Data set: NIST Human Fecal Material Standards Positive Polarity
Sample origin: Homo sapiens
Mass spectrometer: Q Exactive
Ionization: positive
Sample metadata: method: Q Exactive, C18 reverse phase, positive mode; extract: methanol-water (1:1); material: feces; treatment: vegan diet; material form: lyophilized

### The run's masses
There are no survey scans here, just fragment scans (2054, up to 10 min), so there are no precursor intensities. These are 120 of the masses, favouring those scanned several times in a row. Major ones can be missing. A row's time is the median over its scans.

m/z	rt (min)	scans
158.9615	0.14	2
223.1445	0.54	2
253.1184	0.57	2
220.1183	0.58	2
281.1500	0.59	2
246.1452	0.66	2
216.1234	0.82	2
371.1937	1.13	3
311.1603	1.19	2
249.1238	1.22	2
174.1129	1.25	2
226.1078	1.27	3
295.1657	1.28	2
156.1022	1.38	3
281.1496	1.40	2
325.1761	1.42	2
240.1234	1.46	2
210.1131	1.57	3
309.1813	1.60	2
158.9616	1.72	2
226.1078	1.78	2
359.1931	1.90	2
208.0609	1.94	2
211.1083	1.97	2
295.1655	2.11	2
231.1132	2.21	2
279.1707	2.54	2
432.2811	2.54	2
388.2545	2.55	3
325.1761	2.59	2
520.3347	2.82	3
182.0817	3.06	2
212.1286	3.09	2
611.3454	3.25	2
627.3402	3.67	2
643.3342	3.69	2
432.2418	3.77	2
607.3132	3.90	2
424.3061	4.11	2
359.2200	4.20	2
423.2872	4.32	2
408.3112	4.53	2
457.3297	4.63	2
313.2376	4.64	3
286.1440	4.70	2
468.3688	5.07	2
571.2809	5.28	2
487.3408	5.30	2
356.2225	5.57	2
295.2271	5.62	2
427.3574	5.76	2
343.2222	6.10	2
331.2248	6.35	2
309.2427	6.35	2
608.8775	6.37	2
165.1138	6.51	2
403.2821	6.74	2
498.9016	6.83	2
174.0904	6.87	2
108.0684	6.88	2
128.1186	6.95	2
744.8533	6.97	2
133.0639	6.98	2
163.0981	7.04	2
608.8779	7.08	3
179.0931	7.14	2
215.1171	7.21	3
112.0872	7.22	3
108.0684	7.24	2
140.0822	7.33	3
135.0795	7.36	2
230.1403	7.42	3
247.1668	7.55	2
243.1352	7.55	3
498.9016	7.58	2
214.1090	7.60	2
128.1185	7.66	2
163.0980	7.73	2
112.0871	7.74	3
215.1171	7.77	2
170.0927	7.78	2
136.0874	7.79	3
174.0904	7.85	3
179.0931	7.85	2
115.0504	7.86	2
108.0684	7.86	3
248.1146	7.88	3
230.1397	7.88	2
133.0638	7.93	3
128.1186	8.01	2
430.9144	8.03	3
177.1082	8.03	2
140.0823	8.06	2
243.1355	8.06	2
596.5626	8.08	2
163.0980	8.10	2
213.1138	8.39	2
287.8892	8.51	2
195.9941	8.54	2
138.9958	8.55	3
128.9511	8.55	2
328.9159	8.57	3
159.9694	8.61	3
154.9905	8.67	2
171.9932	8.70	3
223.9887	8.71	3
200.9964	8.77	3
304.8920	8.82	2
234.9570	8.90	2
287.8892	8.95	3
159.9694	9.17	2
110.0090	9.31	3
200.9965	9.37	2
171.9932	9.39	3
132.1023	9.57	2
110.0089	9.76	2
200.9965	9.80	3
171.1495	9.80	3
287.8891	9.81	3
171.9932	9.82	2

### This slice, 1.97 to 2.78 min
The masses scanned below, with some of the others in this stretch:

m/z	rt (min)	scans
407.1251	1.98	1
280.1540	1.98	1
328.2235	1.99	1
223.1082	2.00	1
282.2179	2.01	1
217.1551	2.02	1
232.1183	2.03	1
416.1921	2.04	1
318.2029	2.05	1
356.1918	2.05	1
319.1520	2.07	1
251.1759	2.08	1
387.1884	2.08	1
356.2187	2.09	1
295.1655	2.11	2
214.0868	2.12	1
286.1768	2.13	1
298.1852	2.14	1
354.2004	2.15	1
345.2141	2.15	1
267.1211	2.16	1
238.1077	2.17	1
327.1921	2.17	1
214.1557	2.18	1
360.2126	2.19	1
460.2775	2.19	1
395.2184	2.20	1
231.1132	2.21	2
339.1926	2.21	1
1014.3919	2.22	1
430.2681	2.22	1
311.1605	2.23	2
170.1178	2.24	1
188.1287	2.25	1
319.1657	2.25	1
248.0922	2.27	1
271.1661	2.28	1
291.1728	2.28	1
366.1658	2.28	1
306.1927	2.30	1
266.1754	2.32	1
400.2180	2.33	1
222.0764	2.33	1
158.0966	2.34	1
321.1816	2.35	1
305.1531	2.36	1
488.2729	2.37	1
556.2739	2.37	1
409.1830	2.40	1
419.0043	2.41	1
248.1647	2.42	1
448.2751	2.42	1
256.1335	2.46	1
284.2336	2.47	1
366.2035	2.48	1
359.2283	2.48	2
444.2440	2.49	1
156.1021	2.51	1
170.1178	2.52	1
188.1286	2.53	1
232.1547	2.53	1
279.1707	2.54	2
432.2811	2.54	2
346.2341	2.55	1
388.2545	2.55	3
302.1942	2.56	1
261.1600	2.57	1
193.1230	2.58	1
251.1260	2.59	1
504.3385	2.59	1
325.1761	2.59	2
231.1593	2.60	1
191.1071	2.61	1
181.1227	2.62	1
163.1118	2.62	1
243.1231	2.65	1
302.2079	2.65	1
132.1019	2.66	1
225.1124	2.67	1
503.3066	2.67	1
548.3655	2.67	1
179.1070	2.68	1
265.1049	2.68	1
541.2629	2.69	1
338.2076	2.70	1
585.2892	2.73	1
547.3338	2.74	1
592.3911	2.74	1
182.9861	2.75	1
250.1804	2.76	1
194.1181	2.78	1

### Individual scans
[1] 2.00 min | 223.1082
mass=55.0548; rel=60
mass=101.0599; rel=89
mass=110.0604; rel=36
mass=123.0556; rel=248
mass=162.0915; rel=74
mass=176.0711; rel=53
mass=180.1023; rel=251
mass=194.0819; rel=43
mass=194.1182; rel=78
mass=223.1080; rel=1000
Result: Composition C11H15N2O3+; not identified further. Estimated probability 0.95.
Assigned peaks: m/z 55.0548 C4H7+; m/z 101.0599 C5H9O2+; m/z 110.0604 C6H8NO+; m/z 123.0556 C6H7N2O+; m/z 162.0915 C10H12NO+; m/z 176.0711 C10H10NO2+; m/z 180.1023 C10H14NO2+; m/z 194.0819 C10H12NO3+; m/z 223.1080 C11H15N2O3+ precursor

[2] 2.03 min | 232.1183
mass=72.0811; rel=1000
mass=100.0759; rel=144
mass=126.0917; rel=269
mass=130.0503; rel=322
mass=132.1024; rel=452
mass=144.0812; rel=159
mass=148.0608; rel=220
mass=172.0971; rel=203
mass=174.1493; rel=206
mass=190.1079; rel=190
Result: Likely formula C10H17NO5 ([M+H]+, ion C10H18NO5+). Estimated probability 0.97. Class: Carboxylic acids and derivatives.
Assigned peaks: m/z 72.0811 C4H10N+; m/z 100.0759 C5H10NO+; m/z 126.0917 C7H12NO+; m/z 130.0503 C5H8NO3+; m/z 132.1024 C6H14NO2+; m/z 148.0608 C5H10NO4+; m/z 172.0971 C8H14NO3+; m/z 190.1079 C8H16NO4+

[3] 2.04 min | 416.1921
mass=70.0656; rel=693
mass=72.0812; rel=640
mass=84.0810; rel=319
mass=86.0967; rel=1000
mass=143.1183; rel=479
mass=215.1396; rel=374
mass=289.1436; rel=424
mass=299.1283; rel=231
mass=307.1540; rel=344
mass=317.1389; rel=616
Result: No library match. No formula scored well. Fragments with one fitting formula: 143.1183 C7H15N2O+, 86.0967 C5H12N+, 84.0810 C5H10N+, 72.0812 C4H10N+, 70.0656 C4H8N+. Often a marker: 86.0967 (leucine or isoleucine immonium), 84.0810 (lysine or pipecolate immonium), 70.0656 (proline immonium); isomers are possible.

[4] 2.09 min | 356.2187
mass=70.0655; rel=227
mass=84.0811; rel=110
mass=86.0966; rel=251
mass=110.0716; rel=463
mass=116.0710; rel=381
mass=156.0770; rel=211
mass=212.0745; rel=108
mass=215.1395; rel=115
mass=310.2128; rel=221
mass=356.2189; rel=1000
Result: Best ion formula, uncertain: C17H30N3O5+. This scan alone may not settle the call. Estimated probability 0.89.
Assigned peaks: m/z 70.0655 C4H8N+; m/z 84.0811 C5H10N+; m/z 86.0966 C5H12N+; m/z 110.0716 C5H8N3+; m/z 116.0710 C5H10NO2+; m/z 156.0770 C6H10N3O2+; m/z 215.1395 C10H19N2O3+; m/z 310.2128 C16H28N3O3+; m/z 356.2189 C17H30N3O5+ precursor

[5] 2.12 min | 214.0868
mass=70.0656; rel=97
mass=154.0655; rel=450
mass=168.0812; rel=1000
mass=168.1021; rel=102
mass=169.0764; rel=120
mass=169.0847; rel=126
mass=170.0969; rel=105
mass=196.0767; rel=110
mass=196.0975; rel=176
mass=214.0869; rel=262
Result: Composition C13H12NO2+; not identified further. Estimated probability 1.00.
Assigned peaks: m/z 154.0655 C11H8N+; m/z 168.0812 C12H10N+; m/z 170.0969 C12H12N+; m/z 196.0767 C13H10NO+; m/z 214.0869 C13H12NO2+ precursor

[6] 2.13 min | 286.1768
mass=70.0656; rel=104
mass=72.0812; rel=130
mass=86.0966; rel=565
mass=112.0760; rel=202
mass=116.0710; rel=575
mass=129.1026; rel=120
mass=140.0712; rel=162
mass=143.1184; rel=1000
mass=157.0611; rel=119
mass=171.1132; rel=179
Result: Likely formula C13H23N3O4 ([M+H]+, ion C13H24N3O4+). Estimated probability 0.94. Class: Carboxylic acids and derivatives.
Assigned peaks: m/z 70.0656 C4H8N+; m/z 72.0812 C4H10N+; m/z 86.0966 C5H12N+; m/z 112.0760 C6H10NO+; m/z 116.0710 C5H10NO2+; m/z 129.1026 C6H13N2O+; m/z 140.0712 C7H10NO2+; m/z 143.1184 C7H15N2O+; m/z 157.0611 C6H9N2O3+; m/z 171.1132 C8H15N2O2+
Possible structures for C13H23N3O4 [M+H]+ (probability): Gly-Leu-Pro, CC(C)CC(NC(=O)CN)C(=O)N1CCCC1C(=O)O 26%; Gly-Ile-Pro, CCC(C)C(NC(=O)CN)C(=O)N1CCCC1C(=O)O 11%; CC(C)CC(N)C(=O)NCC(=O)N1CCCC1C(=O)O 5%; none of these 58%

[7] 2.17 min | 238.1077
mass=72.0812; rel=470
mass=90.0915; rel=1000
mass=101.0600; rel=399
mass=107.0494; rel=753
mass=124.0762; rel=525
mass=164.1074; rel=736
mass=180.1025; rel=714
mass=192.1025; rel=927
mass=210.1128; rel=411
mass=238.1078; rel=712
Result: Likely formula C12H15NO4 ([M+H]+, ion C12H16NO4+). Estimated probability 0.87.
Assigned peaks: m/z 72.0812 C4H10N+; m/z 90.0915 C4H12NO+; m/z 101.0600 C5H9O2+; m/z 107.0494 C7H7O+; m/z 124.0762 C7H10NO+; m/z 164.1074 C10H14NO+; m/z 180.1025 C10H14NO2+; m/z 192.1025 C11H14NO2+; m/z 210.1128 C11H16NO3+; m/z 238.1078 C12H16NO4+ precursor
Possible structures for C12H15NO4 [M+H]+ (probability): CC1OC(=O)Cn2c(C=O)ccc2C(O)C1C 7%; CC1OC(=O)C(n2c(C=O)ccc2CO)C1C 4%; none of these 89%

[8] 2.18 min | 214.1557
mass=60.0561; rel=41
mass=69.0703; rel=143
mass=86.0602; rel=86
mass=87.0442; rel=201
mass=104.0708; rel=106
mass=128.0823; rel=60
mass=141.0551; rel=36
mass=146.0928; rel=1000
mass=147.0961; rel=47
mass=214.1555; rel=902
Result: Likely formula C10H19N3O2 ([M+H]+, ion C10H20N3O2+). Estimated probability 0.96.
Assigned peaks: m/z 69.0703 C5H9+; m/z 86.0602 C4H8NO+; m/z 87.0442 C4H7O2+; m/z 104.0708 C4H10NO2+; m/z 128.0823 C5H10N3O+; m/z 146.0928 C5H12N3O2+; m/z 214.1555 C10H20N3O2+ precursor
Possible structures for C10H19N3O2 [M+H]+ (probability): CC(C)=CCNC(N)=NCCCC(=O)O 21%; N-(3-carboxypropyl)-N-(3-methyl-2-butenyl) guanidine, CC(C)=CCN(CCCC(=O)O)C(=N)N 10%; CC(C)=CCOC(=O)CCCN=C(N)N (in silico) 6%; none of these 63%

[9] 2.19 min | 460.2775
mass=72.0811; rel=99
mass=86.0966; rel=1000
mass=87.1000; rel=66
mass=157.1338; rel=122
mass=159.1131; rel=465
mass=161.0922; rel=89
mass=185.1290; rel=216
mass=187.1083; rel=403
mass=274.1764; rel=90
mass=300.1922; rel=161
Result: Likely formula C20H37N5O7 ([M+H]+, ion C20H38N5O7+). Estimated probability 0.96. Class: Carboxylic acids and derivatives.
Assigned peaks: m/z 72.0811 C4H10N+; m/z 86.0966 C5H12N+; m/z 157.1338 C8H17N2O+; m/z 159.1131 C7H15N2O2+; m/z 161.0922 C6H13N2O3+; m/z 185.1290 C9H17N2O2+; m/z 187.1083 C8H15N2O3+; m/z 274.1764 C12H24N3O4+; m/z 300.1922 C14H26N3O4+
Possible structures for C20H37N5O7 [M+H]+ (probability): CCC(C)C(NC(=O)C(NC(=O)C(N)CO)C(C)C)C(=O)NC(C)C(=O)NC(C)C(=O)O (in silico) 11%; none of these 89%

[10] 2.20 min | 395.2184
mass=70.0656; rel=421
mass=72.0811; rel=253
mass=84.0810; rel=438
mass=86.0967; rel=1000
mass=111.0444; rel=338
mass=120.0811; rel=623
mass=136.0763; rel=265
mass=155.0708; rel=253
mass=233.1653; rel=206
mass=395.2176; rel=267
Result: Likely formula C20H30N2O6 ([M+H]+, ion C20H31N2O6+). Estimated probability 0.87.
Assigned peaks: m/z 70.0656 C4H8N+; m/z 72.0811 C4H10N+; m/z 84.0810 C5H10N+; m/z 86.0967 C5H12N+; m/z 111.0444 C6H7O2+; m/z 120.0811 C8H10N+; m/z 136.0763 C8H10NO+; m/z 155.0708 C8H11O3+; m/z 233.1653 C14H21N2O+; m/z 395.2176 C20H31N2O6+ precursor

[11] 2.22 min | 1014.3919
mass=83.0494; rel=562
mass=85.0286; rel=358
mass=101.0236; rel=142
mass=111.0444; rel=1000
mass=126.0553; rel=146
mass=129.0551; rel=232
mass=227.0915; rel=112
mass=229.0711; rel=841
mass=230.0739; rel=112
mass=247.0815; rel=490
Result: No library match. No formula scored well. Fragments with one fitting formula: 129.0551 C6H9O3+, 126.0553 C6H8NO2+, 111.0444 C6H7O2+, 101.0236 C4H5O3+, 85.0286 C4H5O2+, 83.0494 C5H7O+.

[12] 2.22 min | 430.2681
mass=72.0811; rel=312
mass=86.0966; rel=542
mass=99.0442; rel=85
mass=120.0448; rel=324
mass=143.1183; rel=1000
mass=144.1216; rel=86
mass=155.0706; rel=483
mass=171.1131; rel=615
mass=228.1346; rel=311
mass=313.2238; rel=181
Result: Likely formula C19H35N5O6 ([M+H]+, ion C19H36N5O6+). Estimated probability 0.96. Class: Polypeptides.
Assigned peaks: m/z 72.0811 C4H10N+; m/z 86.0966 C5H12N+; m/z 99.0442 C5H7O2+; m/z 120.0448 C7H6NO+; m/z 143.1183 C7H15N2O+; m/z 155.0706 C8H11O3+; m/z 171.1131 C8H15N2O2+; m/z 228.1346 C10H18N3O3+; m/z 313.2238 C15H29N4O3+

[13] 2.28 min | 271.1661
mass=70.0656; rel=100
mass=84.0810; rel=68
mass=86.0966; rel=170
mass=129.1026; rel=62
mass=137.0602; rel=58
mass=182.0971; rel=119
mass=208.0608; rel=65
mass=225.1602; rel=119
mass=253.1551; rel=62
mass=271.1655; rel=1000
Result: Best ion formula, uncertain: C13H23N2O4+. This scan alone may not settle the call. Estimated probability 0.67.
Assigned peaks: m/z 70.0656 C4H8N+; m/z 84.0810 C5H10N+; m/z 86.0966 C5H12N+; m/z 129.1026 C6H13N2O+; m/z 137.0602 C8H9O2+; m/z 182.0971 C13H12N+; m/z 225.1602 C12H21N2O2+; m/z 253.1551 C13H21N2O3+; m/z 271.1655 C13H23N2O4+ precursor

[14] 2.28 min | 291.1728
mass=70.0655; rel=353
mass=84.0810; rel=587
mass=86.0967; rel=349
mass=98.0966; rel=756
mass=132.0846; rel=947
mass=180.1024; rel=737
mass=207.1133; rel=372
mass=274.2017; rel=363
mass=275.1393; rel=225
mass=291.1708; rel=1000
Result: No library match. No formula scored well. Fragments with one fitting formula: 98.0966 C6H12N+, 86.0967 C5H12N+, 84.0810 C5H10N+, 70.0655 C4H8N+. Often a marker: 86.0967 (leucine or isoleucine immonium), 84.0810 (lysine or pipecolate immonium), 70.0655 (proline immonium); isomers are possible.

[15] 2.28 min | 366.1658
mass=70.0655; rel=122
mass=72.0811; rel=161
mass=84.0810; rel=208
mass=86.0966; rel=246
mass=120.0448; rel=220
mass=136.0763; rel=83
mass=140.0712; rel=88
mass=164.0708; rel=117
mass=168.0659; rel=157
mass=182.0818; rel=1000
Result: Likely formula C17H23N3O6 ([M+H]+, ion C17H24N3O6+). Estimated probability 0.90.
Assigned peaks: m/z 70.0655 C4H8N+; m/z 72.0811 C4H10N+; m/z 84.0810 C5H10N+; m/z 86.0966 C5H12N+; m/z 120.0448 C7H6NO+; m/z 136.0763 C8H10NO+; m/z 140.0712 C7H10NO2+; m/z 164.0708 C9H10NO2+; m/z 168.0659 C8H10NO3+; m/z 182.0818 C9H12NO3+

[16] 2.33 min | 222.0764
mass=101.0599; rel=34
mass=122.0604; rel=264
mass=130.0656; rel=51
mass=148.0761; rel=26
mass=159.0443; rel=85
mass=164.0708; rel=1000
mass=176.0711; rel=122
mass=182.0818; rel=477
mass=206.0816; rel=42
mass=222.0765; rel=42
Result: Composition C11H12NO4+; not identified further. Estimated probability 1.00.
Assigned peaks: m/z 122.0604 C7H8NO+; m/z 130.0656 C9H8N+; m/z 159.0443 C10H7O2+; m/z 164.0708 C9H10NO2+; m/z 176.0711 C10H10NO2+; m/z 222.0765 C11H12NO4+ precursor

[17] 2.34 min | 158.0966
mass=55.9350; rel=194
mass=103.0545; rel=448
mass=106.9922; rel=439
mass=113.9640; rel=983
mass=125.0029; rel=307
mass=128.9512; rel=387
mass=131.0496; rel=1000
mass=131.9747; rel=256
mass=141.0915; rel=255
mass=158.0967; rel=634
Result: Composition C11H12N+; not identified further. Possibly formed in the source. Much of the strong signal is not assigned to this ion.

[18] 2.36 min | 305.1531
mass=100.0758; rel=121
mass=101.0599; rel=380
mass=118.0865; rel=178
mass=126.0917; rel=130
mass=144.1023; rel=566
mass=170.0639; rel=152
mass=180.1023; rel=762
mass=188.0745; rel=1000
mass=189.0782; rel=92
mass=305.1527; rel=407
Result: Composition C13H25N2O4S+; not identified further. Estimated probability 0.93. Class: Carboxylic acids and derivatives.
Assigned peaks: m/z 100.0758 C5H10NO+; m/z 101.0599 C5H9O2+; m/z 118.0865 C5H12NO2+; m/z 126.0917 C7H12NO+; m/z 144.1023 C7H14NO2+; m/z 170.0639 C8H12NOS+; m/z 180.1023 C10H14NO2+; m/z 188.0745 C8H14NO2S+; m/z 305.1527 C13H25N2O4S+ precursor

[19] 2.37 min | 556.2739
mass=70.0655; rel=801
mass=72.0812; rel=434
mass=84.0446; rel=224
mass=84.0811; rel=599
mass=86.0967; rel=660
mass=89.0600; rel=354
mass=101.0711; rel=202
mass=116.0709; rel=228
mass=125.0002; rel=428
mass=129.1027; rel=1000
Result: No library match. No formula scored well. Fragments with one fitting formula: 129.1027 C6H13N2O+, 116.0709 C5H10NO2+, 101.0711 C4H9N2O+, 89.0600 C4H9O2+, 86.0967 C5H12N+, 84.0811 C5H10N+, 84.0446 C4H6NO+, 72.0812 C4H10N+, 70.0655 C4H8N+. Often a marker: 89.0600 (polyethylene glycol unit), 86.0967 (leucine or isoleucine immonium), 84.0811 (lysine or pipecolate immonium); isomers are possible.

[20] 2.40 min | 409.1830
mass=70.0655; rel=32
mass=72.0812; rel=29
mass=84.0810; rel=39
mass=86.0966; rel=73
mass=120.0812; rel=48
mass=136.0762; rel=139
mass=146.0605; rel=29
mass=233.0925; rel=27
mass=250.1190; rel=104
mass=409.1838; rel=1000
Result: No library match. No formula scored well. Fragments with one fitting formula: 136.0762 C8H10NO+, 120.0812 C8H10N+, 86.0966 C5H12N+, 84.0810 C5H10N+, 72.0812 C4H10N+, 70.0655 C4H8N+. Often a marker: 136.0762 (tyrosine immonium), 120.0812 (phenylalanine immonium), 86.0966 (leucine or isoleucine immonium); isomers are possible.

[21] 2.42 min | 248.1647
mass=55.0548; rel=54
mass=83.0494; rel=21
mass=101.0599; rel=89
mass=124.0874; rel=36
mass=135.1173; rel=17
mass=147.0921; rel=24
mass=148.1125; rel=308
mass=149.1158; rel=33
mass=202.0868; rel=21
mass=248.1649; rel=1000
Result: Composition C15H22NO2+; not identified further. Estimated probability 1.00.
Assigned peaks: m/z 55.0548 C4H7+; m/z 83.0494 C5H7O+; m/z 101.0599 C5H9O2+; m/z 135.1173 C10H15+; m/z 148.1125 C10H14N+; m/z 248.1649 C15H22NO2+ precursor

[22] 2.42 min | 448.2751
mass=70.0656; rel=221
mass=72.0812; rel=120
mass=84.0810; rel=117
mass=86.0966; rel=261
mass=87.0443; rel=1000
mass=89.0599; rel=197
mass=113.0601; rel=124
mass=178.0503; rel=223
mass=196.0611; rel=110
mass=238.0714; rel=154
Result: Best ion formula, uncertain: C18H42NO11+. Estimated probability 0.61.
Assigned peaks: m/z 87.0443 C4H7O2+; m/z 89.0599 C4H9O2+; m/z 113.0601 C6H9O2+; m/z 178.0503 C9H8NO3+; m/z 196.0611 C9H10NO4+

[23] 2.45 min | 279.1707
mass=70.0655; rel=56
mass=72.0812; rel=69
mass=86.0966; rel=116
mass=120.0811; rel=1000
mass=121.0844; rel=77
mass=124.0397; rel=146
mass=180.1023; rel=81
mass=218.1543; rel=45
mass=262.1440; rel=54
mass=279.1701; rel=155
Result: Formula C15H22N2O3, ion [M+H]+. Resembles H-Phe-Leu-OH (c1ccccc1CC(N)C(=O)NC(CC(C)C)C(=O)O) but not peak for peak; possibly an isomer. Ambiguous: Phenylalanylisoleucine (CCC(C)C(NC(=O)C(N)Cc1ccccc1)C(=O)O) fits too. Belongs to Organic acids and derivatives > Carboxylic acids and derivatives.
Assigned peaks: m/z 70.0655 C4H8N+; m/z 72.0812 C4H10N+; m/z 86.0966 C5H12N+; m/z 120.0811 C8H10N+; m/z 279.1701 C15H23N2O3+ precursor

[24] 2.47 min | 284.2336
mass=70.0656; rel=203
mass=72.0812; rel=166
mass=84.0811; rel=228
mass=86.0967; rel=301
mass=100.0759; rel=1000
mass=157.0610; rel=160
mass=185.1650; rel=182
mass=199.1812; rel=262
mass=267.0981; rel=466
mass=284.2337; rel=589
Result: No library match. No formula scored well. Fragments with one fitting formula: 100.0759 C5H10NO+, 86.0967 C5H12N+, 84.0811 C5H10N+, 72.0812 C4H10N+, 70.0656 C4H8N+. Often a marker: 86.0967 (leucine or isoleucine immonium), 84.0811 (lysine or pipecolate immonium), 70.0656 (proline immonium); isomers are possible.

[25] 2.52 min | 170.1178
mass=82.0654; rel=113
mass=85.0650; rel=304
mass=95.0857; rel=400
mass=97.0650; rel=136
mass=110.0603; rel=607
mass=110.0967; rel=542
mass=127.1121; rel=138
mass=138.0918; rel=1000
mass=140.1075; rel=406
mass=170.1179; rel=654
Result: Composition C9H16NO2+; not identified further. Estimated probability 1.00.
Assigned peaks: m/z 82.0654 C5H8N+; m/z 85.0650 C5H9O+; m/z 95.0857 C7H11+; m/z 97.0650 C6H9O+; m/z 110.0603 C6H8NO+; m/z 110.0967 C7H12N+; m/z 127.1121 C8H15O+; m/z 138.0918 C8H12NO+; m/z 140.1075 C8H14NO+; m/z 170.1179 C9H16NO2+ precursor

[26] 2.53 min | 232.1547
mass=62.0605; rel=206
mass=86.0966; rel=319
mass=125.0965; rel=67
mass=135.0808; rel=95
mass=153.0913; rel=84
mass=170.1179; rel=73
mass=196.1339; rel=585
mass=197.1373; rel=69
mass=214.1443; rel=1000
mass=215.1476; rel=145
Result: Composition C11H22NO4+; not identified further. Estimated probability 0.99.
Assigned peaks: m/z 62.0605 C2H8NO+; m/z 86.0966 C5H12N+; m/z 125.0965 C8H13O+; m/z 135.0808 C9H11O+; m/z 153.0913 C9H13O2+; m/z 170.1179 C9H16NO2+; m/z 196.1339 C11H18NO2+; m/z 214.1443 C11H20NO3+

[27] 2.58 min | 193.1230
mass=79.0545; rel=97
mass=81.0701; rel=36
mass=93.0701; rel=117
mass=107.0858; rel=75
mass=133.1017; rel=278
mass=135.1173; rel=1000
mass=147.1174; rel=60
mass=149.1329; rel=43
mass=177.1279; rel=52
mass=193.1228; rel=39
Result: Composition C12H17O2+; not identified further. Estimated probability 0.92.
Assigned peaks: m/z 79.0545 C6H7+; m/z 93.0701 C7H9+; m/z 107.0858 C8H11+; m/z 133.1017 C10H13+; m/z 135.1173 C10H15+; m/z 147.1174 C11H15+; m/z 149.1329 C11H17+; m/z 193.1228 C12H17O2+ precursor

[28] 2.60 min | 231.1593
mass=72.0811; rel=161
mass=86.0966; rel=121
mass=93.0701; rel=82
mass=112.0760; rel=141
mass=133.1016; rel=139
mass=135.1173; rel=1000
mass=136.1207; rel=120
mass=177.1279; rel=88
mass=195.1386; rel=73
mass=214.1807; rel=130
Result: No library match. No formula scored well. Fragments with one fitting formula: 86.0966 C5H12N+, 72.0811 C4H10N+.

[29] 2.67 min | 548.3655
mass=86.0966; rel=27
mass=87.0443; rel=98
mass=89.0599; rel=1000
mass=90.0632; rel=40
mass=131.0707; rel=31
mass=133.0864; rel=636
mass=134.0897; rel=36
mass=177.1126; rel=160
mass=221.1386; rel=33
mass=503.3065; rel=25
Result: Likely formula C24H50O12 ([M+NH4]+, ion C24H54NO12+). Estimated probability 0.94. Class: Organooxygen compounds.
Assigned peaks: m/z 87.0443 C4H7O2+; m/z 89.0599 C4H9O2+; m/z 133.0864 C6H13O3+; m/z 177.1126 C8H17O4+
Possible structures for C24H50O12 [M+NH4]+ (probability): CCOCCOCCOCCOCCOCCOCCOCCOCCOCCOCCOCCO (in silico) 13%; none of these 87%

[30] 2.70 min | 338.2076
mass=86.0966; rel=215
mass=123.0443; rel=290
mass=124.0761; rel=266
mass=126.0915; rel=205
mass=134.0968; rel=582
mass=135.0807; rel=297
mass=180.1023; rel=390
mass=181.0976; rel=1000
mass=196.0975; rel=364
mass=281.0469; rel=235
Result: Formula C17H27N3O4 ([M+H]+), rings plus double bonds: 6. No structure assigned.
Assigned peaks: m/z 86.0966 C5H12N+; m/z 123.0443 C7H7O2+; m/z 124.0761 C7H10NO+; m/z 126.0915 C7H12NO+; m/z 134.0968 C9H12N+; m/z 135.0807 C9H11O+; m/z 180.1023 C10H14NO2+; m/z 181.0976 C9H13N2O2+; m/z 196.0975 C10H14NO3+

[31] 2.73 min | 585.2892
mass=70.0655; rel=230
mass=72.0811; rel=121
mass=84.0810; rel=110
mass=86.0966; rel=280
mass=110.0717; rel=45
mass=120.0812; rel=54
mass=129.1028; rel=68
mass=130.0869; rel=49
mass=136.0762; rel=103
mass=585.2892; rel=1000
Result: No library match. No formula scored well. Fragments with one fitting formula: 136.0762 C8H10NO+, 130.0869 C6H12NO2+, 129.1028 C6H13N2O+, 120.0812 C8H10N+, 110.0717 C5H8N3+, 86.0966 C5H12N+, 84.0810 C5H10N+, 72.0811 C4H10N+, 70.0655 C4H8N+. Often a marker: 136.0762 (tyrosine immonium), 120.0812 (phenylalanine immonium), 110.0717 (histidine immonium); isomers are possible.

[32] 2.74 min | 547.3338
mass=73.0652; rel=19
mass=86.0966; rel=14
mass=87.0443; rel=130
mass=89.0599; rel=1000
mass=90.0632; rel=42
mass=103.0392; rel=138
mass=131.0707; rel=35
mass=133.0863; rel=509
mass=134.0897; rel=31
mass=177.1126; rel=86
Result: [M+H]+ of C24H50O13, probably dodecaethylene glycol, OCCOCCOCCOCCOCCOCCOCCOCCOCCOCCOCCOCCO. Estimated probability 0.83. Class: Organooxygen compounds.
Assigned peaks: m/z 87.0443 C4H7O2+; m/z 89.0599 C4H9O2+ from *CCOCCO; m/z 103.0392 C4H7O3+; m/z 133.0863 C6H13O3+ from *CCOCCOCCO; m/z 177.1126 C8H17O4+ from *CCOCCOCCOCCO
Possible structures for C24H50O13 [M+H]+ (probability): dodecaethylene glycol, OCCOCCOCCOCCOCCOCCOCCOCCOCCOCCOCCOCCO 83%; none of these 17%

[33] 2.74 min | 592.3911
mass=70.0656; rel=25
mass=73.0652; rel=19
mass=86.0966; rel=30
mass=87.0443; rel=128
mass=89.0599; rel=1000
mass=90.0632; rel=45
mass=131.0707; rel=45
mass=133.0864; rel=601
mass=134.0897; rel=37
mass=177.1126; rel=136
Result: Likely formula C26H54O13 ([M+NH4]+, ion C26H58NO13+). Estimated probability 0.76. Class: Organooxygen compounds.
Assigned peaks: m/z 87.0443 C4H7O2+; m/z 89.0599 C4H9O2+; m/z 131.0707 C6H11O3+; m/z 133.0864 C6H13O3+; m/z 177.1126 C8H17O4+
Possible structures for C26H54O13 [M+NH4]+ (probability): CCOCCOCCOCCOCCOCCOCCOCCOCCOCCOCCOCCOCCO 43%; OCCOCCOCCOCCOCCOCCCCOCCOCCOCCOCCOCCOCCO 5%; none of these 52%

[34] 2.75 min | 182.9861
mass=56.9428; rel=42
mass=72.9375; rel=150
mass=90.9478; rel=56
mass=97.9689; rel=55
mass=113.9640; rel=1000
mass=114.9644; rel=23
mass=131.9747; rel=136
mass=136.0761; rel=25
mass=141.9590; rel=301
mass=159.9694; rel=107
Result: Reads as inorganic or metal-containing ion. Estimated probability 0.80.

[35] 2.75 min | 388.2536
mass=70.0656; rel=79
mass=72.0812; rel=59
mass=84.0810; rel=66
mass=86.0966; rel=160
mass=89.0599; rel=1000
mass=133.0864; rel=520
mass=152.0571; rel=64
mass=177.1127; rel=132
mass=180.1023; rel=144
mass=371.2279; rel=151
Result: [M+NH4]+ of C16H34O9, probably Octaethylene glycol, OCCOCCOCCOCCOCCOCCOCCOCCO. Estimated probability 0.86. Class: Organooxygen compounds.
Assigned peaks: m/z 89.0599 C4H9O2+ from *CCOCCO; m/z 133.0864 C6H13O3+ from *CCOCCOCCO; m/z 177.1127 C8H17O4+ from *CCOCCOCCOCCO; m/z 180.1023 C10H14NO2+; m/z 371.2279 C16H35O9+
Possible structures for C16H34O9 [M+NH4]+ (probability): Octaethylene glycol, OCCOCCOCCOCCOCCOCCOCCOCCO 86%; none of these 14%

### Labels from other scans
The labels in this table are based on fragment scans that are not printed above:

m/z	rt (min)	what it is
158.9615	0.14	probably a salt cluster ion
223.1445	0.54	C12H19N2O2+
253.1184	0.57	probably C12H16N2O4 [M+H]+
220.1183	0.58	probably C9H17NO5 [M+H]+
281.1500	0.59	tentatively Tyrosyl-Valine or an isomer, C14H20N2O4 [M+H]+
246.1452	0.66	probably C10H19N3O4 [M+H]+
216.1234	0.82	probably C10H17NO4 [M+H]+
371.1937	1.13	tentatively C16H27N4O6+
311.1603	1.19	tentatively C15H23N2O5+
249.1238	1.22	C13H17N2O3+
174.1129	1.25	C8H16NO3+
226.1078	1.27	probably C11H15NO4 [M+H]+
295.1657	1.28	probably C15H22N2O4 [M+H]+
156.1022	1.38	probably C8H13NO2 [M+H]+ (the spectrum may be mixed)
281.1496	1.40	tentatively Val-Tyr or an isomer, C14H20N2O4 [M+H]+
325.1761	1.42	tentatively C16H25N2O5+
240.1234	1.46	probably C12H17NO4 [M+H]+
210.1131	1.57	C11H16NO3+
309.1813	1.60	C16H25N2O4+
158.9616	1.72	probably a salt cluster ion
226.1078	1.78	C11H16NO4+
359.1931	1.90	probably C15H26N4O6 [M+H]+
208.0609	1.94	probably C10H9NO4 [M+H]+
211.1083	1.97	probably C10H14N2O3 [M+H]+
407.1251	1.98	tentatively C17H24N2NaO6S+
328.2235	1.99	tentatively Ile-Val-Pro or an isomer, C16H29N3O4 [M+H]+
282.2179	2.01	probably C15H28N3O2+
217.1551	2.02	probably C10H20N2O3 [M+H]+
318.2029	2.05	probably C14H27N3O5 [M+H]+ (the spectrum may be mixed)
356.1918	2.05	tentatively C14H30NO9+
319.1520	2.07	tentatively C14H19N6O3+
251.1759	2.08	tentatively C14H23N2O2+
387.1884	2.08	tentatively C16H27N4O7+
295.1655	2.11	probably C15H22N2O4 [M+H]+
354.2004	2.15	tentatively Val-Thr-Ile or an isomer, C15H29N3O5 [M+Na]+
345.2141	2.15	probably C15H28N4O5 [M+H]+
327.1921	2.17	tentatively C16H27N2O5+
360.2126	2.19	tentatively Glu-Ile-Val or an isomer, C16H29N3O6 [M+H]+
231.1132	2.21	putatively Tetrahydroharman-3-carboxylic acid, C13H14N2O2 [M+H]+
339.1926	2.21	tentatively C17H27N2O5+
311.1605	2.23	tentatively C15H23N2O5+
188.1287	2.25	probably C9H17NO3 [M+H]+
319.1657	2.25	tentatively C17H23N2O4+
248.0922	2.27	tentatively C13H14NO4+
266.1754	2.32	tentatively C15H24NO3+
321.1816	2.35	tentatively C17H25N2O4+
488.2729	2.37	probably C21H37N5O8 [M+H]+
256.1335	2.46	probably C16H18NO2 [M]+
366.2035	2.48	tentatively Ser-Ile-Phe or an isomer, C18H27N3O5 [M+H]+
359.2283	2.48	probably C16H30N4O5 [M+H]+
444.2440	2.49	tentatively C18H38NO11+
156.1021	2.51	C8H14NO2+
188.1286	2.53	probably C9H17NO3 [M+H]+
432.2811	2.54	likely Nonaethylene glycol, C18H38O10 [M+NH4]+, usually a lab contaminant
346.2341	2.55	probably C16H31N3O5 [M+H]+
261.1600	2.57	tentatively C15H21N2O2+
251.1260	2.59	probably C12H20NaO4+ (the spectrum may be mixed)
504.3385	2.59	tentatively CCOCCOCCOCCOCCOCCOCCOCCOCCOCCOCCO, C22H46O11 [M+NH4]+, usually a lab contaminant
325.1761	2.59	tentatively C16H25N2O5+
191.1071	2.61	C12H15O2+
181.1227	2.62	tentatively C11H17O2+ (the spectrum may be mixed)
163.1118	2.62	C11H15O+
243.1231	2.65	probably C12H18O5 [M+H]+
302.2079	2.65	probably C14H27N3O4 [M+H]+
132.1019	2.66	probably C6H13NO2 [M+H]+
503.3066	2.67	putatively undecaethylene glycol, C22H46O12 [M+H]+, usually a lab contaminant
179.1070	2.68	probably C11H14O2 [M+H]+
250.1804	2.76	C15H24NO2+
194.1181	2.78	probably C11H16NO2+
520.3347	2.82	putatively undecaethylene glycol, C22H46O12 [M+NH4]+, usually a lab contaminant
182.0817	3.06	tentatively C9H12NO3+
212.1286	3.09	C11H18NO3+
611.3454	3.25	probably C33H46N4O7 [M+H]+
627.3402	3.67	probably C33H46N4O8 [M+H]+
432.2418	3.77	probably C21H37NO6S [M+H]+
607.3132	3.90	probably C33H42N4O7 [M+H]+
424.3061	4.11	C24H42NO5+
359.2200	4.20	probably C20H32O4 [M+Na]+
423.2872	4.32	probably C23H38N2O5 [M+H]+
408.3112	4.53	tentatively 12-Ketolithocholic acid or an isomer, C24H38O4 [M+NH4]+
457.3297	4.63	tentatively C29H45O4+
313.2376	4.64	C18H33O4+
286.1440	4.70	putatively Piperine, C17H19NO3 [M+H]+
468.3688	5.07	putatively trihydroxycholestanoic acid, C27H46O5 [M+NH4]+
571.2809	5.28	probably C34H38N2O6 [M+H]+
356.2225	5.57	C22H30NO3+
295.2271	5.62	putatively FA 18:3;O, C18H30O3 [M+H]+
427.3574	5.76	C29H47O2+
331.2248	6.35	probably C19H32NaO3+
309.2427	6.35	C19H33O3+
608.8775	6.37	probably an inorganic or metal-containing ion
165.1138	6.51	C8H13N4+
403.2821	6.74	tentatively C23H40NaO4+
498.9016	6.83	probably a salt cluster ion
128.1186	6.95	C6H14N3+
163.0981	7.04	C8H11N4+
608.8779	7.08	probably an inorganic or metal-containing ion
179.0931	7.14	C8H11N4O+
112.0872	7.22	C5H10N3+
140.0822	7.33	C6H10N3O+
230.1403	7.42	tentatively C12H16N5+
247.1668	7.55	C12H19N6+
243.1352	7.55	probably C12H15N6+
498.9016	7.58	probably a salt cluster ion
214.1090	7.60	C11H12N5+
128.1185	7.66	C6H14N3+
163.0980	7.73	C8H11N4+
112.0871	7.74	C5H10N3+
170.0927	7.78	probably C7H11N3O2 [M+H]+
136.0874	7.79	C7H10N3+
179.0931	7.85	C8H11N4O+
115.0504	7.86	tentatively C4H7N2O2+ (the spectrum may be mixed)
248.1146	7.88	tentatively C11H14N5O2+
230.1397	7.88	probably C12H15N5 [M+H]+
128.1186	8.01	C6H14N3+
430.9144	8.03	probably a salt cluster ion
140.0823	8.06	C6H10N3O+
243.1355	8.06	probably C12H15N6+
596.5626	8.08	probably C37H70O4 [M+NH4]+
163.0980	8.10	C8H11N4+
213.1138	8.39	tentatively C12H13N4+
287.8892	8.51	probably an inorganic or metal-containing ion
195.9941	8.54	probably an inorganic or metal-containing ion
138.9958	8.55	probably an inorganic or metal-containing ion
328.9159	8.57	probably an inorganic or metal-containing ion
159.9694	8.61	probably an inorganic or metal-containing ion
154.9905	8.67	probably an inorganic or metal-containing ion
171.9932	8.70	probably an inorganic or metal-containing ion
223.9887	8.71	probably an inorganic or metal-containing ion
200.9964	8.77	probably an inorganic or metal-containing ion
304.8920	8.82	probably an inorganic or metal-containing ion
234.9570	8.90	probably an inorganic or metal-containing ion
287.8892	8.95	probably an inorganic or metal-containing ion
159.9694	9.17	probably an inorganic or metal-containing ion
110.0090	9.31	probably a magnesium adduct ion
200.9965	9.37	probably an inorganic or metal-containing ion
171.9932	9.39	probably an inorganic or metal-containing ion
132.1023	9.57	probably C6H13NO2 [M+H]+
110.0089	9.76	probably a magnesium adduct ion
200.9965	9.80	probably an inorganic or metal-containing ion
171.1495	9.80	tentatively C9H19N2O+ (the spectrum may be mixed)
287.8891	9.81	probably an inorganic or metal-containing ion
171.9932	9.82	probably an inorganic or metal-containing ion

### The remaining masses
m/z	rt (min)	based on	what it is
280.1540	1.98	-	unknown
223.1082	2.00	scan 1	C11H15N2O3+
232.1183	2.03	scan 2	probably C10H17NO5 [M+H]+
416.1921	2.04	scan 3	unknown
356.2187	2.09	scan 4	tentatively C17H30N3O5+
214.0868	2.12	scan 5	C13H12NO2+
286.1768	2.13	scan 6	probably C13H23N3O4 [M+H]+
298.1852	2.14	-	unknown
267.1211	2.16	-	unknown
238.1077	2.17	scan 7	probably C12H15NO4 [M+H]+
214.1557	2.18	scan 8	probably C10H19N3O2 [M+H]+
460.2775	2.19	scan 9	probably C20H37N5O7 [M+H]+
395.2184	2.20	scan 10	probably C20H30N2O6 [M+H]+
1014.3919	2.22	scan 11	unknown
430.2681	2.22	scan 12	probably C19H35N5O6 [M+H]+
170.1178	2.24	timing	probably [M+H-H2O]+ of the molecule that gives 188.1287 (C9H17NO3)
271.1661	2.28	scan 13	tentatively C13H23N2O4+
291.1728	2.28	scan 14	unknown
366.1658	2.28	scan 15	probably C17H23N3O6 [M+H]+
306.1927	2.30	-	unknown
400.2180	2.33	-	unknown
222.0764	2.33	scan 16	C11H12NO4+
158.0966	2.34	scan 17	probably C11H12N+ (the spectrum may be mixed)
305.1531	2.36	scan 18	C13H25N2O4S+
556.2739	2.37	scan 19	unknown
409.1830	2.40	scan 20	unknown
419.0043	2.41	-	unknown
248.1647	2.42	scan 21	C15H22NO2+
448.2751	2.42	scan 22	tentatively C18H42NO11+
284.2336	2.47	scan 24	unknown
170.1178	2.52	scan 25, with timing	probably [M+H-H2O]+ of the molecule that gives 188.1286 (C9H17NO3)
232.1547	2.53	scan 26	C11H22NO4+
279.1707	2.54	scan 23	tentatively H-Phe-Leu-OH or an isomer, C15H22N2O3 [M+H]+
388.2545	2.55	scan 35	likely Octaethylene glycol, C16H34O9 [M+NH4]+, usually a lab contaminant
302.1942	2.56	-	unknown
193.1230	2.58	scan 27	C12H17O2+
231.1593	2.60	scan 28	unknown
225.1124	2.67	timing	probably [M+H-H2O]+ of the molecule that gives 243.1231 (C12H18O5)
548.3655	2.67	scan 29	probably C24H50O12 [M+NH4]+
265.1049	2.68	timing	probably [M+Na]+ of the molecule that gives 243.1231 (C12H18O5)
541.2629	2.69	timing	probably [M+K]+ of the molecule that gives 503.3066 (putatively undecaethylene glycol), usually a lab contaminant
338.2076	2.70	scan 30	probably C17H27N3O4 [M+H]+
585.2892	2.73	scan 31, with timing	probably [M+K]+ of the molecule that gives 547.3338 (likely dodecaethylene glycol), usually a lab contaminant
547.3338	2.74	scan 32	likely dodecaethylene glycol, C24H50O13 [M+H]+, usually a lab contaminant
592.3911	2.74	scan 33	probably C26H54O13 [M+NH4]+
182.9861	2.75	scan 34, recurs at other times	probably an inorganic or metal-containing ion (perhaps background, or a peak's tail)
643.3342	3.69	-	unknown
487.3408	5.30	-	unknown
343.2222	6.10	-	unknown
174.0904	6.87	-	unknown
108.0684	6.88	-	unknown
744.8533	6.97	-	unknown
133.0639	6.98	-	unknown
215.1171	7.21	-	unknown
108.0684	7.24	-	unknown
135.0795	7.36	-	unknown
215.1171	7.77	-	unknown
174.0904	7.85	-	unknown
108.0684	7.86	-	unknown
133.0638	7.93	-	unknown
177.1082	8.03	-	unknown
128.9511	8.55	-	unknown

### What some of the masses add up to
- At 2.25 min, 2 masses probably come from one molecule, C9H17NO3: 188.1287 [M+H]+ and 170.1178 [M+H-H2O]+.
- At 2.53 min, 2 masses probably come from one molecule, C9H17NO3: 188.1286 [M+H]+ and 170.1178 [M+H-H2O]+.
- At 2.65 min, 3 masses probably come from one molecule, C12H18O5: 243.1231 [M+H]+, 265.1049 [M+Na]+ and 225.1124 [M+H-H2O]+.
- At 2.67 min, 2 masses probably come from one molecule, putatively undecaethylene glycol (C22H46O12), usually a lab contaminant: 503.3066 [M+H]+ and 541.2629 [M+K]+.
- At 2.74 min, 2 masses probably come from one molecule, likely dodecaethylene glycol (C24H50O13), usually a lab contaminant: 547.3338 [M+H]+ and 585.2892 [M+K]+.